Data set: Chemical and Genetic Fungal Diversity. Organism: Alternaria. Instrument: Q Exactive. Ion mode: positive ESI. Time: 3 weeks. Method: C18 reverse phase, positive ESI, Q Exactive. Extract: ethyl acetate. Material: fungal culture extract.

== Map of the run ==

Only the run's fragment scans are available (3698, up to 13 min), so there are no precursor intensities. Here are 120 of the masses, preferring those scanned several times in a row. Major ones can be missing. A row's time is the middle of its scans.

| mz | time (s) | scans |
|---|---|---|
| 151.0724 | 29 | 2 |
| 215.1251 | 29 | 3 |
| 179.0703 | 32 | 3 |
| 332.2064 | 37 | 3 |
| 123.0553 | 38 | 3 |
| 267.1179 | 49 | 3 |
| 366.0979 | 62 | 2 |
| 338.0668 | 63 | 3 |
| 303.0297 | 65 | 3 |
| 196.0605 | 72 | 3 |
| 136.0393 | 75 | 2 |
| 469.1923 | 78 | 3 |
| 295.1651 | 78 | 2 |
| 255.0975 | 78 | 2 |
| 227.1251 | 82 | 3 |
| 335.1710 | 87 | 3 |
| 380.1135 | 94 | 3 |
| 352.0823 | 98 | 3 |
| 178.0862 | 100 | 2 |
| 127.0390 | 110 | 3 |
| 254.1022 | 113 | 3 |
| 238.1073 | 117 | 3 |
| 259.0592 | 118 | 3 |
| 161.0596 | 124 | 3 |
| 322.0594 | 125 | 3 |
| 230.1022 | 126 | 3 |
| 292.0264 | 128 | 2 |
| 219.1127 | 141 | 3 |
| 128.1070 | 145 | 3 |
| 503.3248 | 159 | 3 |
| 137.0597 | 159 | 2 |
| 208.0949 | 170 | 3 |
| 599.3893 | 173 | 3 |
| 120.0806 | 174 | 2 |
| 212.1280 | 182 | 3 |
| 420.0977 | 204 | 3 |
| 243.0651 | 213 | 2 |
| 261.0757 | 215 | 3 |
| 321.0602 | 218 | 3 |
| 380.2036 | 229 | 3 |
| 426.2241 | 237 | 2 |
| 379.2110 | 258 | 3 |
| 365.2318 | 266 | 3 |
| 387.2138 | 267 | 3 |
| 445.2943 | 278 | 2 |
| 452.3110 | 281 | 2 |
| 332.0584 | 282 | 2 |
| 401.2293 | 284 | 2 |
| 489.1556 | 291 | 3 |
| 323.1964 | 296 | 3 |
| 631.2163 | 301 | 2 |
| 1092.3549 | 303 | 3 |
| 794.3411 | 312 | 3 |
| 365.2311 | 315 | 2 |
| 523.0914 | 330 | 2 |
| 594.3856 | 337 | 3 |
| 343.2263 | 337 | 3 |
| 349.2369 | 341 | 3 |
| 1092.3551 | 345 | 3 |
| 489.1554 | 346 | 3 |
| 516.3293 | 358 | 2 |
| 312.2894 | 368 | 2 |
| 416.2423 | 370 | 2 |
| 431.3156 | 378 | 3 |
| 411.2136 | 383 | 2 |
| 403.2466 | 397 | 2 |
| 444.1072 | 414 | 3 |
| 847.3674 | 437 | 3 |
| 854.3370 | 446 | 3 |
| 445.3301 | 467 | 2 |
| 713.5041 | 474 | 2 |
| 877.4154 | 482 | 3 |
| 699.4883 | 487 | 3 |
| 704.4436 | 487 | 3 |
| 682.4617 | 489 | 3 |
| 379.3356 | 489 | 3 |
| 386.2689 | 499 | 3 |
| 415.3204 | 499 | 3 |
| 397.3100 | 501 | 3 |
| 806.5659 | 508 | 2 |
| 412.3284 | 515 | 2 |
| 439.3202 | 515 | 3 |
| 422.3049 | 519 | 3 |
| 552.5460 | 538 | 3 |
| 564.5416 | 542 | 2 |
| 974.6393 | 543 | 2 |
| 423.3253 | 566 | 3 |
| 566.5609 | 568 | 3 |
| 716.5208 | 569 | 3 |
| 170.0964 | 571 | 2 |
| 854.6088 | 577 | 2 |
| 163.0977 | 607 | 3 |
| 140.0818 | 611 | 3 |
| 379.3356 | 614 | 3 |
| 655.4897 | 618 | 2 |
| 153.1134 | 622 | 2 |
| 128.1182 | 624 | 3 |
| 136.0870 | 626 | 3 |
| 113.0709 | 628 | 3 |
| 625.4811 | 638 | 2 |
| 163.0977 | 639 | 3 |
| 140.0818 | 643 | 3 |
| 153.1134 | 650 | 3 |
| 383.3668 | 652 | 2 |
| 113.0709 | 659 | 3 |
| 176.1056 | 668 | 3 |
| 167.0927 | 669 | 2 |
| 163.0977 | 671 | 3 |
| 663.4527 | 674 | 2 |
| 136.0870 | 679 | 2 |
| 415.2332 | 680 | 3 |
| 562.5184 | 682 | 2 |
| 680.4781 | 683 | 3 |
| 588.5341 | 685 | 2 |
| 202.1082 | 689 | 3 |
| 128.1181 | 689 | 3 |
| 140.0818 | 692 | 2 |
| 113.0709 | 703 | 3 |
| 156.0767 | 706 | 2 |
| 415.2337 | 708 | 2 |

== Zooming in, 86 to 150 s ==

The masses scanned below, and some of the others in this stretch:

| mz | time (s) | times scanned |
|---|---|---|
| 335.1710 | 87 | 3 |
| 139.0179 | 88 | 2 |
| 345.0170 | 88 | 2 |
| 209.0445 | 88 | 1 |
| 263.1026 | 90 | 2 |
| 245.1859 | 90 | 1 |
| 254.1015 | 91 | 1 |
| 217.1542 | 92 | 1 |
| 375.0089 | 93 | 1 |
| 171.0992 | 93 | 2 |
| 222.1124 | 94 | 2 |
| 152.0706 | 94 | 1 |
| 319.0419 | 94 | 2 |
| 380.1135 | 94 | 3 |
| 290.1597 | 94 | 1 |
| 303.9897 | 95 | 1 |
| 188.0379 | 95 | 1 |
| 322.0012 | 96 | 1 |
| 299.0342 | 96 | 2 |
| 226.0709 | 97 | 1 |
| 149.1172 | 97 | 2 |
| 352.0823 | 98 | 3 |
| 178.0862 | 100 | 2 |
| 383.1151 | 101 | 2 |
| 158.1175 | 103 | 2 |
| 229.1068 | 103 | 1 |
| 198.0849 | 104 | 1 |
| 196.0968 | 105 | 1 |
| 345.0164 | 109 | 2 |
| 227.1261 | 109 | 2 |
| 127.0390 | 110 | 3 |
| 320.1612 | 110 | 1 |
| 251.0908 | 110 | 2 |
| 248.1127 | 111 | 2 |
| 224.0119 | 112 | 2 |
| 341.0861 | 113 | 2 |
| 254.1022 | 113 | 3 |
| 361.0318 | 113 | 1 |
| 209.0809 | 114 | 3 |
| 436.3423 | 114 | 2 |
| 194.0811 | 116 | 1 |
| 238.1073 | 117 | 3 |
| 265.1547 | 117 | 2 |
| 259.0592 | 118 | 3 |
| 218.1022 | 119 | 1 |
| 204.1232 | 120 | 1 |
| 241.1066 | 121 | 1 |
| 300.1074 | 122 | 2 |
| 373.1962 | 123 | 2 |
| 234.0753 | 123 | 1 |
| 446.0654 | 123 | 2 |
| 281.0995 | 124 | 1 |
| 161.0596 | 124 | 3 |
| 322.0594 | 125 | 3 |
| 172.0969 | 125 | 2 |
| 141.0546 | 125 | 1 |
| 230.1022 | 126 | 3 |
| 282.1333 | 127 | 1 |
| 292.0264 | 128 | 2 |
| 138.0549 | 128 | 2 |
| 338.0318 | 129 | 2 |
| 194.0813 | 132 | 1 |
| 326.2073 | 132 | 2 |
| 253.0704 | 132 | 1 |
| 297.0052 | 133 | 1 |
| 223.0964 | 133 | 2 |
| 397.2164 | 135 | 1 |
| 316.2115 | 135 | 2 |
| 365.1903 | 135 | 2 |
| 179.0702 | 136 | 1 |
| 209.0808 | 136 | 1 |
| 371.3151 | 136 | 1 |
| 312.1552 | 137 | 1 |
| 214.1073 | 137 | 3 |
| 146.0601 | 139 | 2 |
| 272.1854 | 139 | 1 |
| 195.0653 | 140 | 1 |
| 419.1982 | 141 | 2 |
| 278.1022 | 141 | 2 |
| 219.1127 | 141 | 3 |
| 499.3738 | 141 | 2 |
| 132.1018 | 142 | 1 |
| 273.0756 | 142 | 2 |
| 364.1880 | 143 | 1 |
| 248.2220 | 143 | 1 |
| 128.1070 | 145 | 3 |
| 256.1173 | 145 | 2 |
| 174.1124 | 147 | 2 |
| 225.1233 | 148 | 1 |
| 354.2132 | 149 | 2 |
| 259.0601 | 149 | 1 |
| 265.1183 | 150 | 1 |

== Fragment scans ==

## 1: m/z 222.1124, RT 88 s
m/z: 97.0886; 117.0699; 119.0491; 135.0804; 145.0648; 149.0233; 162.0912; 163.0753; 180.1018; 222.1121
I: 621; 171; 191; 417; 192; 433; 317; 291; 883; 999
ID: Composition C12H16NO3+; not identified further.
Fragment ions: 117.0699 C9H9+ (C3H7NO3 lost); 119.0491 C8H7O+ (C4H9NO2 lost); 135.0804 C9H11O+ (C3H5NO2 lost); 145.0648 C10H9O+ (C2H7NO2 lost); 149.0233 C8H5O3+ (C4H11N lost); 162.0912 C10H12NO+ (C2H4O2 lost); 163.0753 C10H11O2+ (C2H5NO lost); 180.1018 C10H14NO2+ (C2H2O lost); 222.1121 C12H16NO3+ (precursor)

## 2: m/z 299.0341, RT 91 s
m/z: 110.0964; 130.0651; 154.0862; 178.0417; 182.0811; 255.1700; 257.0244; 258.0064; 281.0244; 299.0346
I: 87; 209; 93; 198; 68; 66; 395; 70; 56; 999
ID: C13H13Cl2N2O2+; most likely C13H12Cl2N2O2 as [M+H]+. No structure assigned.
Fragment ions: 110.0964 C7H12N+ (C6HCl2NO2 lost); 130.0651 C9H8N+ (C4H5Cl2NO2 lost); 154.0862 C8H12NO2+ (C5HCl2N lost); 178.0417 C10H9ClN+ (C3H4ClNO2 lost); 257.0244 C11H11Cl2N2O+ (C2H2O lost); 281.0244 C13H11Cl2N2O+ (H2O lost); 299.0346 C13H13Cl2N2O2+ (precursor)

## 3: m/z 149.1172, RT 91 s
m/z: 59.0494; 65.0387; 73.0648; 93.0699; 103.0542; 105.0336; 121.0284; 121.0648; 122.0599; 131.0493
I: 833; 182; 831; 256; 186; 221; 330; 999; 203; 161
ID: C7H17O3+; most likely C7H16O3 as [M+H]+. No structure assigned.

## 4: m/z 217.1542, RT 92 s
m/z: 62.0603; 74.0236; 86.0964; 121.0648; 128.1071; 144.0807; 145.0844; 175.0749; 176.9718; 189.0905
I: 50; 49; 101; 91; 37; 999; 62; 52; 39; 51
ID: Tentative composition C10H21N2O3+. The call may need more than this one scan. Much of the strong signal is not assigned to this ion.

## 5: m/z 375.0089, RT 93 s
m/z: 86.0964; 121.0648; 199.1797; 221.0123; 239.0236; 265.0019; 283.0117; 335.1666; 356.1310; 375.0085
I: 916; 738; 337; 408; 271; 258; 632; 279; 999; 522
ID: Fragments with one fitting formula: 121.0648 C8H9O+, 86.0964 C5H12N+.

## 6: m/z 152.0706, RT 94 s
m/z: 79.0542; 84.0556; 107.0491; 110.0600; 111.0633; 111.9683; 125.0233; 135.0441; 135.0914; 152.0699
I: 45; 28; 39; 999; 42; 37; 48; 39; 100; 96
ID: [M+H]+ of C8H9NO2; best candidate, uncertain: Acetaminophen, CC(=O)Nc1ccc(O)cc1.
Chance of each structure for C8H9NO2 [M+H]+: 0.51 Acetaminophen, CC(=O)Nc1ccc(O)cc1; 0.13 3-Acetamidophenol, CC(=O)Nc1cccc(O)c1; 0.03 N-(6-oxocyclohexa-1,4-dien-1-yl)acetamide, CC(=O)NC1=CCC=CC1=O; 0.33 not listed
Fragment ions: 79.0542 C6H7+ (C2H3NO2 lost); 110.0600 C6H8NO+ (C2H2O lost); 152.0699 C8H10NO2+ (precursor)

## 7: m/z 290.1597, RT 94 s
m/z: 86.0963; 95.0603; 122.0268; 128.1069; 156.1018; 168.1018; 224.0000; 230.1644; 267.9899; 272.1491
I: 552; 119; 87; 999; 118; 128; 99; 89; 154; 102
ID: C13H24NO6+; most likely C13H23NO6 as [M+H]+. No structure assigned.
Fragment ions: 86.0963 C5H12N+; 128.1069 C7H14NO+ (C6H10O5 lost); 156.1018 C8H14NO2+ (C5H10O4 lost); 168.1018 C9H14NO2+ (C4H10O4 lost); 272.1491 C13H22NO5+ (H2O lost)

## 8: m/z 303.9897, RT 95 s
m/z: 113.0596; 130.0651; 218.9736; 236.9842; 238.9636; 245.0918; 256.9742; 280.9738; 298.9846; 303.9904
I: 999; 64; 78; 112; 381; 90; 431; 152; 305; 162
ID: Tentative composition C13H9Cl2NNaO2+. This ion alone may not settle the call.

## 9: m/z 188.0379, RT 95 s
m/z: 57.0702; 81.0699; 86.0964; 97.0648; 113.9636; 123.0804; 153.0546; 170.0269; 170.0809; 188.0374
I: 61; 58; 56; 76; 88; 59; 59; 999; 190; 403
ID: Neutral losses: H2O to 170.0269. Candidate ion formulas, none certain: C7H10NO3S+, score 0.51. The first would be C7H9NO3S as [M+H]+. Assuming C7H10NO3S+: fragment formulas: 170.0269 C7H8NO2S+, 113.9636 C3NO2S+, 97.0648 C6H9O+, 81.0699 C6H9+, 57.0702 C4H9+.

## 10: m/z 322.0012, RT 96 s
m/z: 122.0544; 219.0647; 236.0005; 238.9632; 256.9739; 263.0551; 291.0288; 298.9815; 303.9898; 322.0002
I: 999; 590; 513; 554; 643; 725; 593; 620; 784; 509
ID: Neutral losses: H2O to 303.9898, C3H2O3 to 236.0005.

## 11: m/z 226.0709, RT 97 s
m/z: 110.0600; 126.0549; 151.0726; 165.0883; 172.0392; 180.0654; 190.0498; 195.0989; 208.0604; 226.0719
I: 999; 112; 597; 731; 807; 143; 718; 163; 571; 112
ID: C10H12NO5+; most likely C10H11NO5 as [M+H]+. No structure assigned.
Chance of each structure for C10H11NO5 [M+H]+: 0.07 O=C(O)CC(O)C(=O)Nc1ccccc1O (in silico); 0.03 O=C(CC(O)C(=O)O)Nc1ccccc1O (in silico); 0.90 not listed
Fragment ions: 110.0600 C6H8NO+ (C4H4O4 lost); 126.0549 C6H8NO2+ (C4H4O3 lost); 172.0392 C10H6NO2+ (3 H2O lost); 180.0654 C9H10NO3+ (CH2O2 lost); 190.0498 C10H8NO3+ (2 H2O lost); 208.0604 C10H10NO4+ (H2O lost); 226.0719 C10H12NO5+ (precursor)

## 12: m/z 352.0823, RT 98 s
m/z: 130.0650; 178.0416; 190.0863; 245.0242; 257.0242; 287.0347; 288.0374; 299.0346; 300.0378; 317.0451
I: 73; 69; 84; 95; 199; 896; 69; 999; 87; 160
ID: [M+NH4]+ of C13H16Cl2N2O4; best candidate, uncertain: CC(=O)Nc1ccc(C(O)C(CO)NC(=O)C(Cl)Cl)cc1. Likely class: Benzene and substituted derivatives.
Chance of each structure for C13H16Cl2N2O4 [M+NH4]+: 0.67 CC(=O)Nc1ccc(C(O)C(CO)NC(=O)C(Cl)Cl)cc1; 0.03 CC(=O)Nc1cccc(C(O)C(CO)NC(=O)C(Cl)Cl)c1 (in silico); 0.30 not listed
Fragment ions: 130.0650 C9H8N+; 178.0416 C10H9ClN+; 190.0863 C11H12NO2+; 245.0242 C10H11Cl2N2O+ (C3H9NO3 lost); 257.0242 C11H11Cl2N2O+; 287.0347 C12H13Cl2N2O2+; 299.0346 C13H13Cl2N2O2+ (2 H2O + NH3 lost); 317.0451 C13H15Cl2N2O3+ (H2O + NH3 lost)

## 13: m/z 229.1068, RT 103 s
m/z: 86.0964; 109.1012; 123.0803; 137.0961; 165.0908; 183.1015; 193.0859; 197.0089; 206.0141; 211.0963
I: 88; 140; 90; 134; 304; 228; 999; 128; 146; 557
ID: C11H17O5+; most likely C11H16O5 as [M+H]+. No structure assigned.
Fragment ions: 109.1012 C8H13+ (C3H4O5 lost); 123.0803 C8H11O+ (C3H6O4 lost); 137.0961 C9H13O+ (C2H4O4 lost); 165.0908 C10H13O2+ (CH2O2 + H2O lost); 183.1015 C10H15O3+ (CH2O2 lost); 193.0859 C11H13O3+ (2 H2O lost); 211.0963 C11H15O4+ (H2O lost)

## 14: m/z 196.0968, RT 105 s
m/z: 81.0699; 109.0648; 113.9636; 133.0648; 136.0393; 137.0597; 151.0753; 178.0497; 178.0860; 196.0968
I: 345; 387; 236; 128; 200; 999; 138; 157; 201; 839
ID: Composition C10H14NO3+; not identified further.
Fragment ions: 81.0699 C6H9+ (C4H5NO3 lost); 109.0648 C7H9O+ (C3H5NO2 lost); 133.0648 C9H9O+ (CH5NO2 lost); 136.0393 C7H6NO2+ (C3H8O lost); 137.0597 C8H9O2+ (C2H5NO lost); 151.0753 C9H11O2+ (CH3NO lost); 178.0860 C10H12NO2+ (H2O lost); 196.0968 C10H14NO3+ (precursor)

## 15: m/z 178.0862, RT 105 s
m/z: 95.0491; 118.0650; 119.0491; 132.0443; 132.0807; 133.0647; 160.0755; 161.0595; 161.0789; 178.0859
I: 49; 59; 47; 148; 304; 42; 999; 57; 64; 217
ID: Level 3: related to the [M+H]+ ion of N-Methylanthranilic Acid, CNc1ccccc1C(=O)O, with +C2H2 (+26.0157 Da). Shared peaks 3, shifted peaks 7. So [M+H]+ of C10H11NO2. The link is tentative.
Fragment ions: 95.0491 C6H7O+ (C4H5NO lost); 132.0443 C8H6NO+ (C2H6O lost); 132.0807 C9H10N+ (CH2O2 lost); 133.0647 C9H9O+ (CH3NO lost); 160.0755 C10H10NO+ (H2O lost); 178.0859 C10H12NO2+ (precursor)

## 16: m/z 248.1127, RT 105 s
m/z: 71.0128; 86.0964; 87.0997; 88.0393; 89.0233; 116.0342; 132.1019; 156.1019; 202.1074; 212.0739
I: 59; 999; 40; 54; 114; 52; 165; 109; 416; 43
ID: C10H18NO6+; most likely C10H17NO6 as [M+H]+. No structure assigned. Likely class: Carboxylic acids and derivatives.
Chance of each structure for C10H17NO6 [M+H]+: 0.37 CCC(C)C(NC(=O)CC(O)C(=O)O)C(=O)O; 0.63 not listed
Fragment ions: 71.0128 C3H3O2+ (C7H15NO4 lost); 86.0964 C5H12N+ (C5H6O6 lost); 88.0393 C3H6NO2+ (C7H12O4 lost); 89.0233 C3H5O3+ (C7H13NO3 lost); 116.0342 C4H6NO3+ (C6H12O3 lost); 132.1019 C6H14NO2+ (C4H4O4 lost); 156.1019 C8H14NO2+ (C2H4O4 lost); 202.1074 C9H16NO4+ (CH2O2 lost)

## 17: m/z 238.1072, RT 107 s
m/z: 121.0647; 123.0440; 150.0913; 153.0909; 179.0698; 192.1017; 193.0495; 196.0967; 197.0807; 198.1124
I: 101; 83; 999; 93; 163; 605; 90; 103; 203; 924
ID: C12H16NO4+; most likely C12H15NO4 as [M+H]+. No structure assigned. Likely class: Carboxylic acids and derivatives.
Fragment ions: 121.0647 C8H9O+ (C4H7NO3 lost); 123.0440 C7H7O2+ (C5H9NO2 lost); 150.0913 C9H12NO+ (C3H4O3 lost); 153.0909 C9H13O2+ (C3H3NO2 lost); 179.0698 C10H11O3+ (C2H5NO lost); 192.1017 C11H14NO2+ (CH2O2 lost); 193.0495 C10H9O4+ (C2H7N lost); 196.0967 C10H14NO3+ (C2H2O lost); 197.0807 C10H13O4+ (C2H3N lost)

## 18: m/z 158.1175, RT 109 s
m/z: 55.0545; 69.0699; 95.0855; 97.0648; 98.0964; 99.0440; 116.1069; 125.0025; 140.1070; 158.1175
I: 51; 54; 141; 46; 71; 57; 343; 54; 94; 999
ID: C8H16NO2+; most likely C8H15NO2 as [M+H]+. No structure assigned.
Fragment ions: 55.0545 C4H7+ (C4H9NO2 lost); 69.0699 C5H9+ (C3H7NO2 lost); 95.0855 C7H11+ (CH5NO2 lost); 97.0648 C6H9O+ (C2H7NO lost); 98.0964 C6H12N+ (C2H4O2 lost); 99.0440 C5H7O2+ (C3H9N lost); 116.1069 C6H14NO+ (C2H2O lost); 140.1070 C8H14NO+ (H2O lost); 158.1175 C8H16NO2+ (precursor)

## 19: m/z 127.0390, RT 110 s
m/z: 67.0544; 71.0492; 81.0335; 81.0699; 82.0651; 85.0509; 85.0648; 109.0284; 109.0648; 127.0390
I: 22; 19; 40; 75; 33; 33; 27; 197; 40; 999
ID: Composition C6H7O3+; not identified further.
Fragment ions: 71.0492 C4H7O+ (C2O2 lost); 81.0335 C5H5O+ (CH2O2 lost); 109.0284 C6H5O2+ (H2O lost); 127.0390 C6H7O3+ (precursor)

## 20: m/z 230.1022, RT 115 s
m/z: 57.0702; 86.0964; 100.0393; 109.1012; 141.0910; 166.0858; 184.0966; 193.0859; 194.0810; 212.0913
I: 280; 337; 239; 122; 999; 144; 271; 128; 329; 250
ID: Composition C10H16NO5+; not identified further. May be an in-source fragment.
Fragment ions: 57.0702 C4H9+ (C6H7NO5 lost); 86.0964 C5H12N+ (C5H4O5 lost); 100.0393 C4H6NO2+ (C6H10O3 lost); 109.1012 C8H13+ (C2H3NO5 lost); 141.0910 C8H13O2+ (C2H3NO3 lost); 166.0858 C9H12NO2+ (CH2O2 + H2O lost); 184.0966 C9H14NO3+ (CH2O2 lost); 194.0810 C10H12NO3+ (2 H2O lost); 212.0913 C10H14NO4+ (H2O lost)

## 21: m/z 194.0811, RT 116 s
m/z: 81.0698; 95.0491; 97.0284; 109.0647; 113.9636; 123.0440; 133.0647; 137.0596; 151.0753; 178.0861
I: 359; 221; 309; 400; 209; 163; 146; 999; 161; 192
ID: Composition C10H12NO3+; not identified further.
Fragment ions: 81.0698 C6H9+ (C4H3NO3 lost); 95.0491 C6H7O+ (C4H5NO2 lost); 97.0284 C5H5O2+ (C5H7NO lost); 109.0647 C7H9O+ (C3H3NO2 lost); 123.0440 C7H7O2+ (C3H5NO lost); 133.0647 C9H9O+ (CH3NO2 lost); 137.0596 C8H9O2+ (C2H3NO lost); 151.0753 C9H11O2+ (HNCO lost)

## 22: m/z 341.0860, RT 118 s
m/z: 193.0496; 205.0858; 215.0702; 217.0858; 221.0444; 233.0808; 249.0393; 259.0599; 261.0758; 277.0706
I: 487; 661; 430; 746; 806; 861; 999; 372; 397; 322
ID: C15H17O9+; most likely C15H16O9 as [M+H]+. No structure assigned.
Fragment ions: 193.0496 C10H9O4+ (C5H8O5 lost); 205.0858 C12H13O3+ (C3H4O6 lost); 215.0702 C13H11O3+ (C2H6O6 lost); 217.0858 C13H13O3+ (C2H4O6 lost); 221.0444 C11H9O5+ (C4H8O4 lost); 233.0808 C13H13O4+ (C2H4O5 lost); 249.0393 C12H9O6+ (C3H8O3 lost); 259.0599 C14H11O5+; 261.0758 C14H13O5+ (CH4O4 lost); 277.0706 C14H13O6+ (CH2O2 + H2O lost)

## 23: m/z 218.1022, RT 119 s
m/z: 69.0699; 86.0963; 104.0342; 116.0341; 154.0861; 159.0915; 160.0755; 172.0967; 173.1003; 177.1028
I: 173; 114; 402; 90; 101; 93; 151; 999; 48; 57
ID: C9H16NO5+; most likely C9H15NO5 as [M+H]+. No structure assigned. Likely class: Carboxylic acids and derivatives.
Fragment ions: 69.0699 C5H9+ (C4H7NO5 lost); 86.0963 C5H12N+ (C4H4O5 lost); 104.0342 C3H6NO3+ (C6H10O2 lost); 116.0341 C4H6NO3+ (C5H10O2 lost); 154.0861 C8H12NO2+ (CH2O2 + H2O lost); 172.0967 C8H14NO3+ (CH2O2 lost)

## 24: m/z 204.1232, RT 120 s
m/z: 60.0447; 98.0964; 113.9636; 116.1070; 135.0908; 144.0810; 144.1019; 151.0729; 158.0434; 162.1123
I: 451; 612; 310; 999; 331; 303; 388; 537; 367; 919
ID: Composition C9H18NO4+; not identified further.
Fragment ions: 60.0447 C2H6NO+ (C7H12O3 lost); 98.0964 C6H12N+ (C3H6O4 lost); 116.1070 C6H14NO+ (C3H4O3 lost); 144.1019 C7H14NO2+ (C2H4O2 lost); 162.1123 C7H16NO3+ (C2H2O lost)

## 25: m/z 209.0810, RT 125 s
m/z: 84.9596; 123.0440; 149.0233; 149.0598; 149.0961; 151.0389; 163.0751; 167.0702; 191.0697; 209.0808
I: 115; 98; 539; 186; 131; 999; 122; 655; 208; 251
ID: Composition C11H13O4+; not identified further.
Fragment ions: 123.0440 C7H7O2+ (C4H6O2 lost); 149.0233 C8H5O3+ (C3H8O lost); 149.0598 C9H9O2+ (C2H4O2 lost); 151.0389 C8H7O3+ (C3H6O lost); 163.0751 C10H11O2+ (CH2O2 lost); 167.0702 C9H11O3+ (C2H2O lost); 191.0697 C11H11O3+ (H2O lost); 209.0808 C11H13O4+ (precursor)

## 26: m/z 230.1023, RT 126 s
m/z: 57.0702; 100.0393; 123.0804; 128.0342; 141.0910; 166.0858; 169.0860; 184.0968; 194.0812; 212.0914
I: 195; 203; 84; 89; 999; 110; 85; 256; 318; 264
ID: Composition C10H16NO5+; not identified further. May be an in-source fragment.
Fragment ions: 57.0702 C4H9+ (C6H7NO5 lost); 100.0393 C4H6NO2+ (C6H10O3 lost); 123.0804 C8H11O+ (C2H5NO4 lost); 128.0342 C5H6NO3+ (C5H10O2 lost); 141.0910 C8H13O2+ (C2H3NO3 lost); 166.0858 C9H12NO2+ (CH2O2 + H2O lost); 169.0860 C9H13O3+ (CH3NO2 lost); 184.0968 C9H14NO3+ (CH2O2 lost); 194.0812 C10H12NO3+ (2 H2O lost); 212.0914 C10H14NO4+ (H2O lost)

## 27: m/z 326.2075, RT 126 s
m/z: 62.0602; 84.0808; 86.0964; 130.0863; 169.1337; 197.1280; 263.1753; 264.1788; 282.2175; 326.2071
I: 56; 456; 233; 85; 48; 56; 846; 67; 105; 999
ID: Composition C16H28N3O4+; not identified further. Likely class: Carboxylic acids and derivatives.
Fragment ions: 62.0602 C2H8NO+; 84.0808 C5H10N+; 86.0964 C5H12N+; 130.0863 C6H12NO2+ (C10H16N2O2 lost); 169.1337 C9H17N2O+ (C7H11NO3 lost); 197.1280 C10H17N2O2+ (C6H11NO2 lost); 263.1753 C15H23N2O2+ (CH5NO2 lost); 282.2175 C15H28N3O2+ (CO2 lost); 326.2071 C16H28N3O4+ (precursor)

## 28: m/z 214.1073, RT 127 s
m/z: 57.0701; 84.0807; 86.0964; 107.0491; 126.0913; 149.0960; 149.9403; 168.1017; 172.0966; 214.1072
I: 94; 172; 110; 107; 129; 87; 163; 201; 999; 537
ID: Composition C10H16NO4+; not identified further.
Fragment ions: 57.0701 C4H9+ (C6H7NO4 lost); 84.0807 C5H10N+ (C5H6O4 lost); 86.0964 C5H12N+ (C5H4O4 lost); 107.0491 C7H7O+ (C3H9NO3 lost); 126.0913 C7H12NO+ (C3H4O3 lost); 168.1017 C9H14NO2+ (CH2O2 lost); 172.0966 C8H14NO3+ (C2H2O lost); 214.1072 C10H16NO4+ (precursor)

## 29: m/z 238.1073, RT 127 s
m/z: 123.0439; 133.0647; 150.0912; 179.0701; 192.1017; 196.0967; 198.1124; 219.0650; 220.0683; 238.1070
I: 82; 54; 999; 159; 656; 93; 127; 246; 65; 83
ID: C12H16NO4+; most likely C12H15NO4 as [M+H]+. No structure assigned. Likely class: Carboxylic acids and derivatives.
Fragment ions: 123.0439 C7H7O2+ (C5H9NO2 lost); 133.0647 C9H9O+ (C3H7NO3 lost); 150.0912 C9H12NO+ (C3H4O3 lost); 179.0701 C10H11O3+ (C2H5NO lost); 192.1017 C11H14NO2+ (CH2O2 lost); 196.0967 C10H14NO3+ (C2H2O lost); 238.1070 C12H16NO4+ (precursor)

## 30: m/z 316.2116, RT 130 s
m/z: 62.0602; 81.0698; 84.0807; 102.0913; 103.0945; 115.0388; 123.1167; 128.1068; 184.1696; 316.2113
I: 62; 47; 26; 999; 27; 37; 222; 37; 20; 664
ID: C16H30NO5+; most likely C16H29NO5 as [M+H]+. No structure assigned. Likely class: Fatty Acyls.
Chance of each structure for C16H29NO5 [M+H]+: 0.11 COC(=O)CCC(=O)OCCN1C(C)(C)CC(O)CC1(C)C; 0.03 CC1(C)CC(OC(=O)CCCC(=O)O)CC(C)(C)N1CCO (in silico); 0.03 COC(=O)CCC(=O)OC1CC(C)(C)N(CCO)C(C)(C)C1 (in silico); 0.83 not listed
Fragment ions: 62.0602 C2H8NO+; 81.0698 C6H9+; 102.0913 C5H12NO+; 123.1167 C9H15+ (C7H15NO5 lost); 316.2113 C16H30NO5+ (precursor)

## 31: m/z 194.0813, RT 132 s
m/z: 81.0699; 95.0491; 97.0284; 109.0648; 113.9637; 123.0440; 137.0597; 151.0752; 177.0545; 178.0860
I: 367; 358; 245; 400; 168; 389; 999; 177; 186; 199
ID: Composition C10H12NO3+; not identified further.
Fragment ions: 81.0699 C6H9+ (C4H3NO3 lost); 95.0491 C6H7O+ (C4H5NO2 lost); 97.0284 C5H5O2+ (C5H7NO lost); 109.0648 C7H9O+ (C3H3NO2 lost); 123.0440 C7H7O2+ (C3H5NO lost); 137.0597 C8H9O2+ (C2H3NO lost); 151.0752 C9H11O2+ (HNCO lost); 177.0545 C10H9O3+ (NH3 lost)

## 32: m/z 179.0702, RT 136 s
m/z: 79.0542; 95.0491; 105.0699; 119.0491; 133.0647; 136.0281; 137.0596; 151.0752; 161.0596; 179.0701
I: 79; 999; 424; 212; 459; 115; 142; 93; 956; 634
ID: Composition C10H11O3+; not identified further.
Fragment ions: 79.0542 C6H7+ (C4H4O3 lost); 95.0491 C6H7O+ (C4H4O2 lost); 105.0699 C8H9+ (C2H2O3 lost); 119.0491 C8H7O+ (C2H4O2 lost); 133.0647 C9H9O+ (CH2O2 lost); 137.0596 C8H9O2+ (C2H2O lost); 151.0752 C9H11O2+ (CO lost); 161.0596 C10H9O2+ (H2O lost); 179.0701 C10H11O3+ (precursor)

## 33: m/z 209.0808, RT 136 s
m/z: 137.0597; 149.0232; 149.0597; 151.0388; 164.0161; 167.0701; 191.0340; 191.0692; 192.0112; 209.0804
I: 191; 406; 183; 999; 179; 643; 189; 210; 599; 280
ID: C11H13O4+; most likely C11H12O4 as [M+H]+. No structure assigned.
Fragment ions: 137.0597 C8H9O2+ (C3H4O2 lost); 149.0232 C8H5O3+ (C3H8O lost); 149.0597 C9H9O2+ (C2H4O2 lost); 151.0388 C8H7O3+ (C3H6O lost); 167.0701 C9H11O3+ (C2H2O lost); 191.0692 C11H11O3+ (H2O lost); 209.0804 C11H13O4+ (precursor)

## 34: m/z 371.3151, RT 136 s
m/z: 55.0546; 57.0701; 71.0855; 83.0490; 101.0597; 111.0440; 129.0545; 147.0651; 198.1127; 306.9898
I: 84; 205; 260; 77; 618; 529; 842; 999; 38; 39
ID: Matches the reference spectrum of Di(2-ethylhexyl) adipate. Formula C22H42O4, ion [M+H]+, structure CCCCC(CC)COC(=O)CCCCC(=O)OCC(CC)CCCC. Class: Lipids and lipid-like molecules / Fatty Acyls.
Fragment ions: 55.0546 C4H7+; 57.0701 C4H9+ from *CCCC; 71.0855 C5H11+; 83.0490 C5H7O+; 101.0597 C5H9O2+; 111.0440 C6H7O2+; 129.0545 C6H9O3+; 147.0651 C6H11O4+

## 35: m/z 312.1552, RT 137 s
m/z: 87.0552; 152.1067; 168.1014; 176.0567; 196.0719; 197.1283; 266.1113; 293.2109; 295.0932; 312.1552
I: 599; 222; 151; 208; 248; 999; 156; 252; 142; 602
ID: Composition C14H22N3O5+; not identified further.
Fragment ions: 87.0552 C3H7N2O+; 152.1067 C9H14NO+ (C5H8N2O4 lost); 168.1014 C9H14NO2+ (C5H8N2O3 lost); 196.0719 C8H10N3O3+ (C6H12O2 lost); 197.1283 C10H17N2O2+ (C4H5NO3 lost); 312.1552 C14H22N3O5+ (precursor)

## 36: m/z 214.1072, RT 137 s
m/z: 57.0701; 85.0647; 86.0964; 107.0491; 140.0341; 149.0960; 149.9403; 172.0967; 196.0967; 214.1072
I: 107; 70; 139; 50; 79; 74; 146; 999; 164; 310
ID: C10H16NO4+; most likely C10H15NO4 as [M+H]+. No structure assigned.
Fragment ions: 57.0701 C4H9+ (C6H7NO4 lost); 85.0647 C5H9O+ (C5H7NO3 lost); 86.0964 C5H12N+ (C5H4O4 lost); 107.0491 C7H7O+ (C3H9NO3 lost); 140.0341 C6H6NO3+ (C4H10O lost); 172.0967 C8H14NO3+ (C2H2O lost); 196.0967 C10H14NO3+ (H2O lost); 214.1072 C10H16NO4+ (precursor)

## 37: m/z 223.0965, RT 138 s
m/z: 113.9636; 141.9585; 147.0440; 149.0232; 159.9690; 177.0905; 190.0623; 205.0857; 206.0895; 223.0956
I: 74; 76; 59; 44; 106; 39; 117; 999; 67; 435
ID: C12H15O4+; most likely C12H14O4 as [M+H]+. No structure assigned.
Fragment ions: 147.0440 C9H7O2+ (C3H8O2 lost); 149.0232 C8H5O3+ (C4H10O lost); 190.0623 C11H10O3+•; 205.0857 C12H13O3+ (H2O lost); 223.0956 C12H15O4+ (precursor)

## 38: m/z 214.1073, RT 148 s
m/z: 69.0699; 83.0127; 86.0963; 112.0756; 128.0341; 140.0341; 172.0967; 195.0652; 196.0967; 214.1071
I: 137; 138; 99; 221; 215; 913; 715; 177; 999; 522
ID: C10H16NO4+; most likely C10H15NO4 as [M+H]+. No structure assigned.
Fragment ions: 69.0699 C5H9+ (C5H7NO4 lost); 83.0127 C4H3O2+ (C6H13NO2 lost); 86.0963 C5H12N+ (C5H4O4 lost); 112.0756 C6H10NO+ (C4H6O3 lost); 128.0341 C5H6NO3+ (C5H10O lost); 140.0341 C6H6NO3+ (C4H10O lost); 172.0967 C8H14NO3+ (C2H2O lost); 196.0967 C10H14NO3+ (H2O lost); 214.1071 C10H16NO4+ (precursor)

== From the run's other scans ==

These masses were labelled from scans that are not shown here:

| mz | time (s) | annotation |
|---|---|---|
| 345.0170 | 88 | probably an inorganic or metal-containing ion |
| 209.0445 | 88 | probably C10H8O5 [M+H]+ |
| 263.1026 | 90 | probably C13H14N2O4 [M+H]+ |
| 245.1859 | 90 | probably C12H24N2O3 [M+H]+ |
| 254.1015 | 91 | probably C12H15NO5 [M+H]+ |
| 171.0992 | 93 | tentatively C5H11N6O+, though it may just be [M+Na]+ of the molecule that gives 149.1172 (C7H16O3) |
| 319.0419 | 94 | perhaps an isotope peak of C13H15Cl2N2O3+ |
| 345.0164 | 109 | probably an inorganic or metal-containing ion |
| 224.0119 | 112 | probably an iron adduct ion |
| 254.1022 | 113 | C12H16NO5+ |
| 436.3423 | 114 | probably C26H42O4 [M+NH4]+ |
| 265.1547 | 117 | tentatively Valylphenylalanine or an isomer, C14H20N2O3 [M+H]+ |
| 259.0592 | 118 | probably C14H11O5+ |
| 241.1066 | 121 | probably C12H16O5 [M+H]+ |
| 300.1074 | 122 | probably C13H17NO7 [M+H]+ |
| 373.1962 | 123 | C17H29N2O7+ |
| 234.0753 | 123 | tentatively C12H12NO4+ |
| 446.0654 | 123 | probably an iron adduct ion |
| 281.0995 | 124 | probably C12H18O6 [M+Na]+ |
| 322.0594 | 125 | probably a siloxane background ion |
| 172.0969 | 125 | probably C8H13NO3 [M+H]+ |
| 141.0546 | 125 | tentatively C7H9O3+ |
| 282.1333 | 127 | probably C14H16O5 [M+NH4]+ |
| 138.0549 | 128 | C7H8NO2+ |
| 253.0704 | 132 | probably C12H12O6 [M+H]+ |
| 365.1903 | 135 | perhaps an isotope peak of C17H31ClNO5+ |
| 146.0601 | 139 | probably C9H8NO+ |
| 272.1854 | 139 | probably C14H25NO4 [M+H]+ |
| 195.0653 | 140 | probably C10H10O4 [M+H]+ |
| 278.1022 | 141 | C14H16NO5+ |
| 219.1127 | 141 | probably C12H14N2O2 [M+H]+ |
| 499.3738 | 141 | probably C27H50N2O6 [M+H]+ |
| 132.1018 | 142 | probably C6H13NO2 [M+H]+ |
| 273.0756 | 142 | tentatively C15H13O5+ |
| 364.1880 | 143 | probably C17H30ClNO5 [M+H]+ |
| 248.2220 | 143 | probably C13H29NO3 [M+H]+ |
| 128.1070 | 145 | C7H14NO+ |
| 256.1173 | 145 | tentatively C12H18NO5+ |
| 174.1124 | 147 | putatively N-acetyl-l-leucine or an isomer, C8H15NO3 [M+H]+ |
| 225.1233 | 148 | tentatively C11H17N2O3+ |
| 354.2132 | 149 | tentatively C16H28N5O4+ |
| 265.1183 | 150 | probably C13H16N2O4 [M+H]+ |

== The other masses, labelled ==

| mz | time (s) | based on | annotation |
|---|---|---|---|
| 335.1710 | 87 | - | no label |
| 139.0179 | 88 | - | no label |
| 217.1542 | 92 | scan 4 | tentatively C10H21N2O3+ (the spectrum may be mixed) |
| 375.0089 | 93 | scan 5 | no label |
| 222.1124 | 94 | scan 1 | C12H16NO3+ |
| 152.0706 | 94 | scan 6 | tentatively Acetaminophen, C8H9NO2 [M+H]+ |
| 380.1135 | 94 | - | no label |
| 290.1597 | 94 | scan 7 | probably C13H23NO6 [M+H]+ |
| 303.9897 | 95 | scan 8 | tentatively C13H9Cl2NNaO2+ |
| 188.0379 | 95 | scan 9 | no label |
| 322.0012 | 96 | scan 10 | no label |
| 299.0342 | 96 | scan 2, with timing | probably [M+H-2H2O]+ of the molecule that gives 352.0823 (tentatively CC(=O)Nc1ccc(C(O)C(CO)NC(=O)C(Cl)Cl)cc1) |
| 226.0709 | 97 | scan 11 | probably C10H11NO5 [M+H]+ |
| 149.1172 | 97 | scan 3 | probably C7H16O3 [M+H]+ |
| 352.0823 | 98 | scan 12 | tentatively CC(=O)Nc1ccc(C(O)C(CO)NC(=O)C(Cl)Cl)cc1, C13H16Cl2N2O4 [M+NH4]+ |
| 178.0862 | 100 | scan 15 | probably C10H11NO2 [M+H]+ |
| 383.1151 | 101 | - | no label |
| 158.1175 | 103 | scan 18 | probably C8H15NO2 [M+H]+ |
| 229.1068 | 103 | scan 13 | probably C11H16O5 [M+H]+ |
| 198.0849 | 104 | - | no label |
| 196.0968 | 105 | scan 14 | C10H14NO3+ |
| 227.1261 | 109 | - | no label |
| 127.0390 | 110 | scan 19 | C6H7O3+ |
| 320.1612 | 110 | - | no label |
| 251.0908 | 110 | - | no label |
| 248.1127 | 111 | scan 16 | probably C10H17NO6 [M+H]+ |
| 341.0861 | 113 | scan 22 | probably C15H16O9 [M+H]+ |
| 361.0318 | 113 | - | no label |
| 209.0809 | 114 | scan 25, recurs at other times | C11H13O4+ (perhaps background, or a peak's tail) |
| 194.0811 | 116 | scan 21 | C10H12NO3+ |
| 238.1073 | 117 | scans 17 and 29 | probably C12H15NO4 [M+H]+ |
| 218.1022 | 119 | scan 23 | probably C9H15NO5 [M+H]+ |
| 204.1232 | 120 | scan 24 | C9H18NO4+ |
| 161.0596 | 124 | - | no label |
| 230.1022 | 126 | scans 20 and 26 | C10H16NO5+ |
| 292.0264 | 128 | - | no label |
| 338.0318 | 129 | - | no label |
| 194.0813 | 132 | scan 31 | C10H12NO3+ |
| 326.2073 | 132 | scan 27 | C16H28N3O4+ |
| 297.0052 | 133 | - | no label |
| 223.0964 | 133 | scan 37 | probably C12H14O4 [M+H]+ |
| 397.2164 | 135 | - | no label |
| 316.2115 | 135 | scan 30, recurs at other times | probably C16H29NO5 [M+H]+ (perhaps background, or a peak's tail) |
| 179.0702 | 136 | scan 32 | C10H11O3+ |
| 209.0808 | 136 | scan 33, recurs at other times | probably C11H12O4 [M+H]+ (perhaps background, or a peak's tail) |
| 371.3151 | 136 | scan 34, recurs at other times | putatively Di(2-ethylhexyl) adipate, C22H42O4 [M+H]+, usually a lab contaminant (perhaps background, or a peak's tail) |
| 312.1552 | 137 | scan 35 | C14H22N3O5+ |
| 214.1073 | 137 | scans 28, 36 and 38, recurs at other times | probably C10H15NO4 [M+H]+ (perhaps background, or a peak's tail) |
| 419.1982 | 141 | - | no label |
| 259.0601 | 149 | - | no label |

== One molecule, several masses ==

- At 98 s, 2 masses probably come from one molecule, tentatively CC(=O)Nc1ccc(C(O)C(CO)NC(=O)C(Cl)Cl)cc1 (C13H16Cl2N2O4): 352.0823 [M+NH4]+ and 299.0342 [M+H-2H2O]+.